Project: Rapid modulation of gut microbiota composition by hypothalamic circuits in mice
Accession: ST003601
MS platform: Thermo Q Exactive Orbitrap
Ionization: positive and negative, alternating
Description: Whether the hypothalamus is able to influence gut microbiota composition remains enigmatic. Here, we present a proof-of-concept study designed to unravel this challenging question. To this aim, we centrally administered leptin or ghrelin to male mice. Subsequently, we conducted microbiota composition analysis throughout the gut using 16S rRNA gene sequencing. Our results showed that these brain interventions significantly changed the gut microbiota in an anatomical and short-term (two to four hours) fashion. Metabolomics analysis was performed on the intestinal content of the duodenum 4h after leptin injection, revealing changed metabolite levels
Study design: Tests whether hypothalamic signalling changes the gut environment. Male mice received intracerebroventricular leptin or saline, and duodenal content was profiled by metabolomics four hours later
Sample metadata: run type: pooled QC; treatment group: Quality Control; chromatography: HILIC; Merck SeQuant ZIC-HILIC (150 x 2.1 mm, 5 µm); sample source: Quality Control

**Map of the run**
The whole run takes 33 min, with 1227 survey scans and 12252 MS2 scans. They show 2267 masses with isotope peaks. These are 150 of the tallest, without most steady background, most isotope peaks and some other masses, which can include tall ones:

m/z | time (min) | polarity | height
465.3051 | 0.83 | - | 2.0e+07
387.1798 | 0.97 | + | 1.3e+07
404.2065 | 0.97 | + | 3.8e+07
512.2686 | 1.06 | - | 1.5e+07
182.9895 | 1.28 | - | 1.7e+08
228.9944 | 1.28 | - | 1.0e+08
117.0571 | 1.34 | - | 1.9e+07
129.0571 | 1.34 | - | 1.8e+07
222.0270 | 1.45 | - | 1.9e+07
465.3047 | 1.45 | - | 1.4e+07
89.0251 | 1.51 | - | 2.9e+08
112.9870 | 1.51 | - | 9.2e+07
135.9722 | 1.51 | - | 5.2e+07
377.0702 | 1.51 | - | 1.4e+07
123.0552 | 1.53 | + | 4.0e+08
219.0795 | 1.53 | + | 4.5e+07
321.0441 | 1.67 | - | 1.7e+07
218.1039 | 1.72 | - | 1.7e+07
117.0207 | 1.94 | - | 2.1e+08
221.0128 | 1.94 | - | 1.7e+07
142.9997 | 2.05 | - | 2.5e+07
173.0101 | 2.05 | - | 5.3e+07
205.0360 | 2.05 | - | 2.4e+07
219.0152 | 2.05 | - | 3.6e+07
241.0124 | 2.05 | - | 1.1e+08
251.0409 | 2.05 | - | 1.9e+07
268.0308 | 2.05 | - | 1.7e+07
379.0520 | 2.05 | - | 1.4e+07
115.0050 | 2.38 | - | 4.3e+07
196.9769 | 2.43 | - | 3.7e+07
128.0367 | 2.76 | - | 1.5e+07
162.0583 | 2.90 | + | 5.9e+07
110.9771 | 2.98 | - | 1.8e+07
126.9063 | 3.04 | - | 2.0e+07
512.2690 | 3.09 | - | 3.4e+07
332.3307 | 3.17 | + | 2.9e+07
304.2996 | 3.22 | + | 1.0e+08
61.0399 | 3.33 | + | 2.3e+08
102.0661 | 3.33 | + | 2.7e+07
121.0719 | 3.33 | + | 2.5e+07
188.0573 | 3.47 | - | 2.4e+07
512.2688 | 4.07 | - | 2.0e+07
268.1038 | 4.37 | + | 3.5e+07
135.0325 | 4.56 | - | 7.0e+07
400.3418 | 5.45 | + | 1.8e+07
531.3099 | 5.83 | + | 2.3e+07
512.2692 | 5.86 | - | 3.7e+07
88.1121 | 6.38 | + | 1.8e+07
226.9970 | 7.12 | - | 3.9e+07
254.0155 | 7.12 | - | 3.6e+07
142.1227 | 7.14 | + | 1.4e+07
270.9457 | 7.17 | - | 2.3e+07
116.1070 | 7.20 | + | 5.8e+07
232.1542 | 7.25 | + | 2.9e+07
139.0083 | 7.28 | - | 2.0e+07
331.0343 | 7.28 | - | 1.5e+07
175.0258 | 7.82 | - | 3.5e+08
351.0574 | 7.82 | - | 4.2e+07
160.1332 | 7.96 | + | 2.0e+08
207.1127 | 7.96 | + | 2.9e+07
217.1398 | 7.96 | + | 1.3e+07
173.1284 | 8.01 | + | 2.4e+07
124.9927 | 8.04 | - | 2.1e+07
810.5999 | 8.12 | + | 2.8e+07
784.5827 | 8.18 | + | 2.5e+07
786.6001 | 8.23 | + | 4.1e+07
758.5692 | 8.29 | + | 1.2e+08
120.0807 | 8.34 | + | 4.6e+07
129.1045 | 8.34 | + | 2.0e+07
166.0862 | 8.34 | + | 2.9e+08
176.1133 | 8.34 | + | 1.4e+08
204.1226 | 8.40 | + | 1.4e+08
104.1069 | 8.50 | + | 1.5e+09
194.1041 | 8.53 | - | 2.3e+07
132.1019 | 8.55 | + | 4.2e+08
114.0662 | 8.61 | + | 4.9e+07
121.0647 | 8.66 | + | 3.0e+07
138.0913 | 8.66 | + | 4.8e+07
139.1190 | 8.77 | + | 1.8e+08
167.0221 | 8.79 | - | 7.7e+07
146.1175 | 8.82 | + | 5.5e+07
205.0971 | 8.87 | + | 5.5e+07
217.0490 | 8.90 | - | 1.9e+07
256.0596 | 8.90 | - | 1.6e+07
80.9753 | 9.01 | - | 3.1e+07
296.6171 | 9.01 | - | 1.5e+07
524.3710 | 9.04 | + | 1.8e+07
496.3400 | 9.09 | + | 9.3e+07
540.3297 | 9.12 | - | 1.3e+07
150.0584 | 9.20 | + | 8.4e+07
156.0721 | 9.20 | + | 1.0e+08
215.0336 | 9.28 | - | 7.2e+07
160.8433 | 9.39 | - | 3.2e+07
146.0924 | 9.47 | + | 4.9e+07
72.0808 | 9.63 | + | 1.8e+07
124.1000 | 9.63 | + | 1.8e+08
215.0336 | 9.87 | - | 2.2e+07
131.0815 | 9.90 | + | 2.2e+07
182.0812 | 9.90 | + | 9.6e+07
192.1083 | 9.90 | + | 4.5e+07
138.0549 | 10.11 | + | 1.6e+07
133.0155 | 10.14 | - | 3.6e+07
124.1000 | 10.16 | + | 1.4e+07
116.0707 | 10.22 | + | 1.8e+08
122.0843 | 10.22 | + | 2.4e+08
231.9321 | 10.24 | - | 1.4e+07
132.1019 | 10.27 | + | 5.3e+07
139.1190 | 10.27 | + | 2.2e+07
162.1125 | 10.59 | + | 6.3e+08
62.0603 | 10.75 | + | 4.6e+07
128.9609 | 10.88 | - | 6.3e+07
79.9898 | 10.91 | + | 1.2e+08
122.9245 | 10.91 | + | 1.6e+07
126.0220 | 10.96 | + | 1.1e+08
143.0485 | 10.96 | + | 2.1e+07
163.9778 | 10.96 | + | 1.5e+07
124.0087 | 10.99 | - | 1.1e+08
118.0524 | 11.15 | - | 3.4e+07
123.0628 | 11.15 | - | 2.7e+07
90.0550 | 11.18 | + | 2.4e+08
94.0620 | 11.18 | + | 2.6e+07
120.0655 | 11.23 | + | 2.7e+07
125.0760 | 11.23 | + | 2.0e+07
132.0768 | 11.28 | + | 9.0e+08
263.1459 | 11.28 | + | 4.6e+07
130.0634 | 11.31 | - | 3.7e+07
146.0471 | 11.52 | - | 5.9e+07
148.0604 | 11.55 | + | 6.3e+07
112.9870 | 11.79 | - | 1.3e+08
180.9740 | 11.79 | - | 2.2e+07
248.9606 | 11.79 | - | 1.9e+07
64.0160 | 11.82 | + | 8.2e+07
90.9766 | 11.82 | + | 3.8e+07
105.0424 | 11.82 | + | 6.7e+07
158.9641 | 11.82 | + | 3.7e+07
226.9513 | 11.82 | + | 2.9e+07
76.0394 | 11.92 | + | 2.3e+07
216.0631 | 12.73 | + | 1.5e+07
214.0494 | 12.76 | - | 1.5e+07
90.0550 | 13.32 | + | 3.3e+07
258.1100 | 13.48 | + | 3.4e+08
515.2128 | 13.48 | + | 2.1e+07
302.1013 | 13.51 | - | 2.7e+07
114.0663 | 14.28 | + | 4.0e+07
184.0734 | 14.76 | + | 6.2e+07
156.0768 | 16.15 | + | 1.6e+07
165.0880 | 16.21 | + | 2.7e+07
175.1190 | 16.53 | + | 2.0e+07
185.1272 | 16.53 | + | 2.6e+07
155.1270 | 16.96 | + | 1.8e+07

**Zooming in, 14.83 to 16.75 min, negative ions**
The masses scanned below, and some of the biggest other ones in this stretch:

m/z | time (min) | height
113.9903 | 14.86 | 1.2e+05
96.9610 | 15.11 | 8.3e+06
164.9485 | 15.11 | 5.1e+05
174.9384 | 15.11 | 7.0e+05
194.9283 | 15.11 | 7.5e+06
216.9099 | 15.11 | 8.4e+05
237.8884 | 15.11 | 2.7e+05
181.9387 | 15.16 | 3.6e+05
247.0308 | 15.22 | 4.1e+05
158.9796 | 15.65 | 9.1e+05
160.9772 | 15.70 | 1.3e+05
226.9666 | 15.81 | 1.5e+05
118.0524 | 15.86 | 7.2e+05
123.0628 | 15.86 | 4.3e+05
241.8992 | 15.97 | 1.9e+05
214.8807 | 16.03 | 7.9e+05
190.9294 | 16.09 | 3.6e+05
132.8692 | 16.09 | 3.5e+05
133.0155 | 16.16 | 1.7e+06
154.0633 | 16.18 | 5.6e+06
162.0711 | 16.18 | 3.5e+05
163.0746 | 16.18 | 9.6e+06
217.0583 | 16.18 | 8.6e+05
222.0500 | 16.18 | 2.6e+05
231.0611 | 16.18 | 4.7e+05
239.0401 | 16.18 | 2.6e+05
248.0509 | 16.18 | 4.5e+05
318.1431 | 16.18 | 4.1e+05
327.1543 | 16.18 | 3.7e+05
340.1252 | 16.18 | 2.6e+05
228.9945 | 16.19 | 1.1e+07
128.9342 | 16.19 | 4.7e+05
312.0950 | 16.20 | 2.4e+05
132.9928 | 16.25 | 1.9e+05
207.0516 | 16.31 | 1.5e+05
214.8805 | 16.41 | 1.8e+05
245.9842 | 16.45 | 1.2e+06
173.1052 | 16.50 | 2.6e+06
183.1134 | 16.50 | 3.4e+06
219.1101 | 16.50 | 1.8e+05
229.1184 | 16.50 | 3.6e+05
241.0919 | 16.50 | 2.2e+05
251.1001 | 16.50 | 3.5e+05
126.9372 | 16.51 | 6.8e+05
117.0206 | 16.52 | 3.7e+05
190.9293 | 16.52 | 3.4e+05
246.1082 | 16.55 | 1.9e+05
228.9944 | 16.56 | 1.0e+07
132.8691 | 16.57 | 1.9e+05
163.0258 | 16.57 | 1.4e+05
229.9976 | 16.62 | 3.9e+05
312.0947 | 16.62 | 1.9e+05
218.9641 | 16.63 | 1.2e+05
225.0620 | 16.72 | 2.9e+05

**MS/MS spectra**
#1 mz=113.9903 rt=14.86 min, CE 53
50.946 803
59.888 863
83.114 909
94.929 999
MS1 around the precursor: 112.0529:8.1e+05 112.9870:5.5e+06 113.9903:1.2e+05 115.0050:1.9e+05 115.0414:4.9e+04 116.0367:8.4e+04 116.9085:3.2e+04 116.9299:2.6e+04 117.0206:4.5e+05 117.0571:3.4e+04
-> Likely inorganic or metal-containing ion.

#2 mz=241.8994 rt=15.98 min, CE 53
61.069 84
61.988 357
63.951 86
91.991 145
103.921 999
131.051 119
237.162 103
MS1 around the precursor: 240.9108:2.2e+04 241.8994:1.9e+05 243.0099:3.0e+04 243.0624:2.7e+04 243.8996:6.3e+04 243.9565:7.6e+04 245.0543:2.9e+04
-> Likely inorganic or metal-containing ion. This scan alone may not settle the call.

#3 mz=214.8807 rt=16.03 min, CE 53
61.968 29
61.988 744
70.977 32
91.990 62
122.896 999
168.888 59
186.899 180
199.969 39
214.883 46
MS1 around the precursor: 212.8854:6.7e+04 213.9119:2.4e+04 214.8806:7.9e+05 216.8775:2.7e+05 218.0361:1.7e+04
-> Likely inorganic or metal-containing ion.

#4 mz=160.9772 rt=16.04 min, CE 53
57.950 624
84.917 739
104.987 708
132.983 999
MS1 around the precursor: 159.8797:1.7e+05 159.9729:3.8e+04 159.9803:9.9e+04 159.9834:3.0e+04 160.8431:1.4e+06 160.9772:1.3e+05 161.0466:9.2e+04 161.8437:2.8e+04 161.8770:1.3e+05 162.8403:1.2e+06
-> Likely inorganic or metal-containing ion. The spectrum may be mixed.

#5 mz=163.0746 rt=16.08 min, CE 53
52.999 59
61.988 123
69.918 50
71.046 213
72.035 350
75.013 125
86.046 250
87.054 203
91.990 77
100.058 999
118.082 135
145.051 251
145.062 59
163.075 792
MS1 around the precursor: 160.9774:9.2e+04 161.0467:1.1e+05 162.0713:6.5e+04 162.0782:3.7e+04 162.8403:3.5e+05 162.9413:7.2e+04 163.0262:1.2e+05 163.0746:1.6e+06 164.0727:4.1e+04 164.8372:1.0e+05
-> No confident formula. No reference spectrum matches.

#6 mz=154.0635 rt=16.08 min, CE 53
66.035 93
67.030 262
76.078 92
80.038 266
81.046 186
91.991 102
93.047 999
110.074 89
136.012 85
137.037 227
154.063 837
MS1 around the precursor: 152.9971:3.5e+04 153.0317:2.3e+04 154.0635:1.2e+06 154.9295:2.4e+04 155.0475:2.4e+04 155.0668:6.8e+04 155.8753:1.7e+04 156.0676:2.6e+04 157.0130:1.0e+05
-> Mass differences fit NH3 to 137.037. No confident formula. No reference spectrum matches.

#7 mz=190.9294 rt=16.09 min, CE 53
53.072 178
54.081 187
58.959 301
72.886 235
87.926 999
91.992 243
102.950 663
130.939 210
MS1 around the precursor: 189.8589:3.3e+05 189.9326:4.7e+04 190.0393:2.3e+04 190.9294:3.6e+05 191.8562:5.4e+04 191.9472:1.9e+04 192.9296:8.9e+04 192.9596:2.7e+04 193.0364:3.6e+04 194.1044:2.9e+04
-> Likely inorganic or metal-containing ion.

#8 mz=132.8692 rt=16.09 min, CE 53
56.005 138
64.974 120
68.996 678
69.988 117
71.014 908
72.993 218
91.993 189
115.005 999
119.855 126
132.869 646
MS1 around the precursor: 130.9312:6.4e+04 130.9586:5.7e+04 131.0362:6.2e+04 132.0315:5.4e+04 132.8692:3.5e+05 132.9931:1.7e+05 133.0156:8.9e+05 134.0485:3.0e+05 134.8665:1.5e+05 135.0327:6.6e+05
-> No confident formula. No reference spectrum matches. The spectrum may be mixed.

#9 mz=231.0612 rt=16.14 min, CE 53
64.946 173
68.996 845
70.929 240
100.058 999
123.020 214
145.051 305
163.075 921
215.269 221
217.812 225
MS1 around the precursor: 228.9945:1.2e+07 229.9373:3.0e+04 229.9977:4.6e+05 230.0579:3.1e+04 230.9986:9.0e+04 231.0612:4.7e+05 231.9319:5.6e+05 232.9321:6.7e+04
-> No confident formula. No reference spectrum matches.

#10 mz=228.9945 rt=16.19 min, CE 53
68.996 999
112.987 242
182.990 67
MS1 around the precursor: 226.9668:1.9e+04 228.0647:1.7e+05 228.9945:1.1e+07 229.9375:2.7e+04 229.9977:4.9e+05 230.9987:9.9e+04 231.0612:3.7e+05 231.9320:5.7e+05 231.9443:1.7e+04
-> Ion formula probably C4H3F6O4-.
Annotated peaks:
68.996: CF3-
182.990: C3HF6O2- loss of CH2O2

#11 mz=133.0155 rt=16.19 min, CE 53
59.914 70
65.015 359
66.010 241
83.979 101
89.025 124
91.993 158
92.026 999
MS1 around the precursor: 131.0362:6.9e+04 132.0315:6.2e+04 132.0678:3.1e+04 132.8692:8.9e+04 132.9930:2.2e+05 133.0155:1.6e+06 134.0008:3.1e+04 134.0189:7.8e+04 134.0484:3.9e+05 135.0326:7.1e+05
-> Ion formula probably C5HN4O-. Some main peaks are unassigned, so the spectrum may be mixed.

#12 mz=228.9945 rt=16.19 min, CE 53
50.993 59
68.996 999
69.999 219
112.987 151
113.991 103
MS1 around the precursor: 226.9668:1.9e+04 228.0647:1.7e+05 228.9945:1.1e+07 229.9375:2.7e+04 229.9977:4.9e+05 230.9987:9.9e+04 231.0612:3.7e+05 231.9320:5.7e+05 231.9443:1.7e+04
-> Ion formula C4H3F6O4-; adduct and structure open. This scan alone may not settle the call.
Annotated peaks:
68.996: CF3-

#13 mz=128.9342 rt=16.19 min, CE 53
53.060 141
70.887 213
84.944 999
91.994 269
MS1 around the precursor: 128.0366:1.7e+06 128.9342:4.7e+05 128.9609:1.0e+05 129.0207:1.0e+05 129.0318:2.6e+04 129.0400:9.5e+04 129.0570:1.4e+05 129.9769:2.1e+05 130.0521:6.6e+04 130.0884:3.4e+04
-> Likely inorganic or metal-containing ion.

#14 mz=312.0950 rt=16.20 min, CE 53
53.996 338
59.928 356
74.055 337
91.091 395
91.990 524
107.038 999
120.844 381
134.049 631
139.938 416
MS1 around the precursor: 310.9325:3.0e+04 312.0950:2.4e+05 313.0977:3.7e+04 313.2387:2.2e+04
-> Ion formula probably C11H14N5O6-. This scan alone may not settle the call. Some main peaks are unassigned, so the spectrum may be mixed.

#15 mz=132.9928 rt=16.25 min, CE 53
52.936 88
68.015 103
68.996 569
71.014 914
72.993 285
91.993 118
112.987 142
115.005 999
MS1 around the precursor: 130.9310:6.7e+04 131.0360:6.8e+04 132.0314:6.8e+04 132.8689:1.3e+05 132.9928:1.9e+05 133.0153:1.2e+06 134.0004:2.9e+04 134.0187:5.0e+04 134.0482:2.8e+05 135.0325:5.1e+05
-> No confident formula. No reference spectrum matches. The spectrum may be mixed.

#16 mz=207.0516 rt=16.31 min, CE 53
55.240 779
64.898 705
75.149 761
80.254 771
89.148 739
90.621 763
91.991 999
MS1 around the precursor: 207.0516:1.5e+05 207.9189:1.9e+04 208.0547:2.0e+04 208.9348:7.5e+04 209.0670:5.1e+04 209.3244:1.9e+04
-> Ion formula C7H11O7-; adduct and structure open. This scan alone may not settle the call. Some main peaks are unassigned, so the spectrum may be mixed.

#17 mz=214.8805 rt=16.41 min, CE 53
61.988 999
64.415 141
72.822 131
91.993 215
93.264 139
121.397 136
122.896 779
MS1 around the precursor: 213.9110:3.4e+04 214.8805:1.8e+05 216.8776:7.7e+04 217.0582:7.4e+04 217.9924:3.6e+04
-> Likely inorganic or metal-containing ion. This scan alone may not settle the call.

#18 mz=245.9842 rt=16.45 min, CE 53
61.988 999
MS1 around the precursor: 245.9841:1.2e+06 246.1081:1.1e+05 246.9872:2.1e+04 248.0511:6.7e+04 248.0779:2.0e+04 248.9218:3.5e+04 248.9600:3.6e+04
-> Candidate ion formulas, none certain: C4H9NO7PS- 0.27. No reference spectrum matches.

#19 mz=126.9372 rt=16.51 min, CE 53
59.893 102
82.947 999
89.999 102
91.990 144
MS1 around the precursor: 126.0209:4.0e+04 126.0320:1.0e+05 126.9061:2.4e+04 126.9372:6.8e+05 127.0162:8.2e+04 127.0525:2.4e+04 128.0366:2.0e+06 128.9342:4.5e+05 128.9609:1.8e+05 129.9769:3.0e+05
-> Likely inorganic or metal-containing ion.

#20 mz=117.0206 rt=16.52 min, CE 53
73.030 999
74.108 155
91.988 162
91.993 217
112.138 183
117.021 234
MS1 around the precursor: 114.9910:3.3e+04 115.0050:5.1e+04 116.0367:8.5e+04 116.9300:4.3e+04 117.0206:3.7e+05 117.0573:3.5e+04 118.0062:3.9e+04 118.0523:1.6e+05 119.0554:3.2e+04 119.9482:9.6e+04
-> Ion formula probably C5HN4-. Another ion of the same compound would help confirm this.

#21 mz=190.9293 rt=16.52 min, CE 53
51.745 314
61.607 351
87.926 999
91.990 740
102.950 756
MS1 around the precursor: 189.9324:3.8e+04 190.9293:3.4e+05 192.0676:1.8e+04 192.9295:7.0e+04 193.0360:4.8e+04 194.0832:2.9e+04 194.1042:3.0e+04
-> Likely inorganic or metal-containing ion. This scan alone may not settle the call.

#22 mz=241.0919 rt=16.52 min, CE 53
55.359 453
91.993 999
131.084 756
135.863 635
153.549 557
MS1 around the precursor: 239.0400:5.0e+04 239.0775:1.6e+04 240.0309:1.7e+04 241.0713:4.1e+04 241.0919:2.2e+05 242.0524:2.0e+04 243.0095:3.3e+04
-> Ion formula probably C7H14N4NaO4-. Another ion of the same compound would help confirm this. Some main peaks are unassigned, so the spectrum may be mixed.

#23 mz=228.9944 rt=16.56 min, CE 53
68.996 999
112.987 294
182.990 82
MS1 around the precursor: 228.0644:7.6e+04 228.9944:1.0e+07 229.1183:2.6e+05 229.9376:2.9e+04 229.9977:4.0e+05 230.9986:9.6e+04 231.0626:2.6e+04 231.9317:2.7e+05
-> Ion formula probably C4H3F6O4-.
Annotated peaks:
68.996: CF3-
182.990: C3HF6O2- loss of CH2O2

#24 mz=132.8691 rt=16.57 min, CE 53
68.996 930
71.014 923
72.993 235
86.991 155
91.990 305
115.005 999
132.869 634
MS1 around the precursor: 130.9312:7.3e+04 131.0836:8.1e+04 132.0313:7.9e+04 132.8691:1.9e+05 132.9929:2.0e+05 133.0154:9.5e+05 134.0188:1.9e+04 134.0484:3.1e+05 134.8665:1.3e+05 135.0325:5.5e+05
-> No confident formula. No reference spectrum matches. The spectrum may be mixed.

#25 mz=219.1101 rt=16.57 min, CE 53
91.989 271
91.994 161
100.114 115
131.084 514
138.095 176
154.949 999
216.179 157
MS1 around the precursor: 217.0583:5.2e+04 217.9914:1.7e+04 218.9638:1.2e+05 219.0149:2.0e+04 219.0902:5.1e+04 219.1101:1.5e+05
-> Ion formula probably C7H15N4O4-. Some main peaks are unassigned, so the spectrum may be mixed. The spectrum may be mixed.

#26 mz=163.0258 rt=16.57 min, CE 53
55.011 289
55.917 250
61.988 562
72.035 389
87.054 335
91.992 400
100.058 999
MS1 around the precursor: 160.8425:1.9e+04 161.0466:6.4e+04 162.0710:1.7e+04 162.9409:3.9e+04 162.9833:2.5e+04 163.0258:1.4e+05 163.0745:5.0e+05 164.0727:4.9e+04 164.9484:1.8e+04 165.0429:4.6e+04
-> Ion formula probably C6H3N4O2-. This scan alone may not settle the call. Some main peaks are unassigned, so the spectrum may be mixed. The spectrum may be mixed.

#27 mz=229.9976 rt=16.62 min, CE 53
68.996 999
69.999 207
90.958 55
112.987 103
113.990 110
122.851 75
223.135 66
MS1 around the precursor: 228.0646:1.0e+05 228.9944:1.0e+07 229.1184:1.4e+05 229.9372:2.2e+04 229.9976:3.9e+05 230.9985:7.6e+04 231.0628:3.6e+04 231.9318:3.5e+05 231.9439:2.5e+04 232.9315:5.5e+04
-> Ion formula probably C4H3F6O4-. The selected precursor is its M+1 isotope peak.

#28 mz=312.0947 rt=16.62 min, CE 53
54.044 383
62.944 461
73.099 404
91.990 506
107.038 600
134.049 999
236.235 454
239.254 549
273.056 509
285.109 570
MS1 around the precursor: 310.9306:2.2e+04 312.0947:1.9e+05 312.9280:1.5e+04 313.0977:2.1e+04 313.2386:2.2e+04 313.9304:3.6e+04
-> Ion formula probably C11H14N5O6-. Some main peaks are unassigned, so the spectrum may be mixed.

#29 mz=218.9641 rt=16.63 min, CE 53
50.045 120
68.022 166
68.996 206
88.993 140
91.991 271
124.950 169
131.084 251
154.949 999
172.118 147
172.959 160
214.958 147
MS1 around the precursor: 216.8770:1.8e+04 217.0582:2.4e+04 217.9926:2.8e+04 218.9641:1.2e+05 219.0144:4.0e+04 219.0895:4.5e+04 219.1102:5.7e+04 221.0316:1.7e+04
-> Ion formula probably C3H7O7S2-. This scan alone may not settle the call. Some main peaks are unassigned, so the spectrum may be mixed. The spectrum may be mixed.

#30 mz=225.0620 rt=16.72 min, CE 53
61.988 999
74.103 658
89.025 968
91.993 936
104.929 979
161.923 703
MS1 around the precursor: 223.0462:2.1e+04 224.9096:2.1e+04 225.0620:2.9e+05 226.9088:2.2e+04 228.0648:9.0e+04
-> Ion formula probably C7H13O8-. Another ion of the same compound would help confirm this. Some main peaks are unassigned, so the spectrum may be mixed.

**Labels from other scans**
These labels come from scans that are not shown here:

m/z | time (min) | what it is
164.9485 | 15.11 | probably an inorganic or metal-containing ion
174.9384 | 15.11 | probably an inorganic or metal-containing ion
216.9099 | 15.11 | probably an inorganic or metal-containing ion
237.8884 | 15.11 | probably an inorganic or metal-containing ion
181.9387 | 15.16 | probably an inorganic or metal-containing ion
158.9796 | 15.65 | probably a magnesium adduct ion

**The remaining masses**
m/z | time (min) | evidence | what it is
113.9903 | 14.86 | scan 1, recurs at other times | probably an inorganic or metal-containing ion (perhaps background, or a peak's tail)
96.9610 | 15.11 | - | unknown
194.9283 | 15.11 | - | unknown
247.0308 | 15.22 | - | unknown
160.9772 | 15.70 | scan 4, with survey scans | probably an isotope peak of 158.9796
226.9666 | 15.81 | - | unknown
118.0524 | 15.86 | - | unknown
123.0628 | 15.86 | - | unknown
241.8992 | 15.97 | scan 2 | probably an inorganic or metal-containing ion
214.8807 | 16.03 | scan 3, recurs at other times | probably an inorganic or metal-containing ion (perhaps background, or a peak's tail)
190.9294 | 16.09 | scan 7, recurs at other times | probably an inorganic or metal-containing ion (perhaps background, or a peak's tail)
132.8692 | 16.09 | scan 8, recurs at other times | unknown (perhaps background, or a peak's tail)
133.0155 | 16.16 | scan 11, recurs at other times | tentatively C5HN4O- (the spectrum may be mixed) (perhaps background, or a peak's tail)
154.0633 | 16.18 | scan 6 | unknown
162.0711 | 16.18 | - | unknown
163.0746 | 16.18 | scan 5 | unknown
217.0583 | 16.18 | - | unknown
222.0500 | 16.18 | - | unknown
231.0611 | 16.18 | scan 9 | unknown
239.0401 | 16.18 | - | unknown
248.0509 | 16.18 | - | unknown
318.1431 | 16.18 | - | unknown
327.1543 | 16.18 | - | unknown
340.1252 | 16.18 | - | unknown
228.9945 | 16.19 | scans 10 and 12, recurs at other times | tentatively C4H3F6O4- (perhaps background, or a peak's tail)
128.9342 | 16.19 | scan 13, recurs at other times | probably an inorganic or metal-containing ion (perhaps background, or a peak's tail)
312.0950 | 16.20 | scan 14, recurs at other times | tentatively C11H14N5O6- (the spectrum may be mixed) (perhaps background, or a peak's tail)
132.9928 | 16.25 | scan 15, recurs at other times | unknown (perhaps background, or a peak's tail)
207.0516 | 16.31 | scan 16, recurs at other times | probably C7H11O7- (the spectrum may be mixed) (perhaps background, or a peak's tail)
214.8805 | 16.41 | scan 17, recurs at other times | probably an inorganic or metal-containing ion (perhaps background, or a peak's tail)
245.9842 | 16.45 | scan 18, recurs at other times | unknown (perhaps background, or a peak's tail)
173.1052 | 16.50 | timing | probably [M-H]- of the molecule that gives 219.1101 (tentatively C6H14N4O2)
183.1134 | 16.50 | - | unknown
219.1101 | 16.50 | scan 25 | tentatively C7H15N4O4- (the spectrum may be mixed), which with 173.1052 and 241.0919 fits [M+HCOO]- of C6H14N4O2
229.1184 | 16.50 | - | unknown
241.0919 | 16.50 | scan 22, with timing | probably [M-H+HCOONa]- of the molecule that gives 219.1101 (tentatively C6H14N4O2)
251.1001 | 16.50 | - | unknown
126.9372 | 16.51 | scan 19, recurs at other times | probably an inorganic or metal-containing ion (perhaps background, or a peak's tail)
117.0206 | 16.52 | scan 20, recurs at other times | tentatively C5HN4- (perhaps background, or a peak's tail)
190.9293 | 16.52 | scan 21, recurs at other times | probably an inorganic or metal-containing ion (perhaps background, or a peak's tail)
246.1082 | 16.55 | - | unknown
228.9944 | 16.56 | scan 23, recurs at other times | tentatively C4H3F6O4- (perhaps background, or a peak's tail)
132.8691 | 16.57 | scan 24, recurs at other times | unknown (perhaps background, or a peak's tail)
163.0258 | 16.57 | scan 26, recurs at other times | tentatively C6H3N4O2- (the spectrum may be mixed) (perhaps background, or a peak's tail)
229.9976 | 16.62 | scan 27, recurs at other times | perhaps an isotope peak of C4H3F6O4- (perhaps background, or a peak's tail)
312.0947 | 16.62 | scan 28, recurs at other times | tentatively C11H14N5O6- (the spectrum may be mixed) (perhaps background, or a peak's tail)
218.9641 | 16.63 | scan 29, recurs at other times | tentatively C3H7O7S2- (the spectrum may be mixed) (perhaps background, or a peak's tail)
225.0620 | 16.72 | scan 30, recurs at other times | tentatively C7H13O8- (the spectrum may be mixed) (perhaps background, or a peak's tail)

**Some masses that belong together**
- At 16.50 min, 3 masses probably come from one molecule, C6H14N4O2: 219.1101 [M+HCOO]-, 173.1052 [M-H]- and 241.0919 [M-H+HCOONa]-.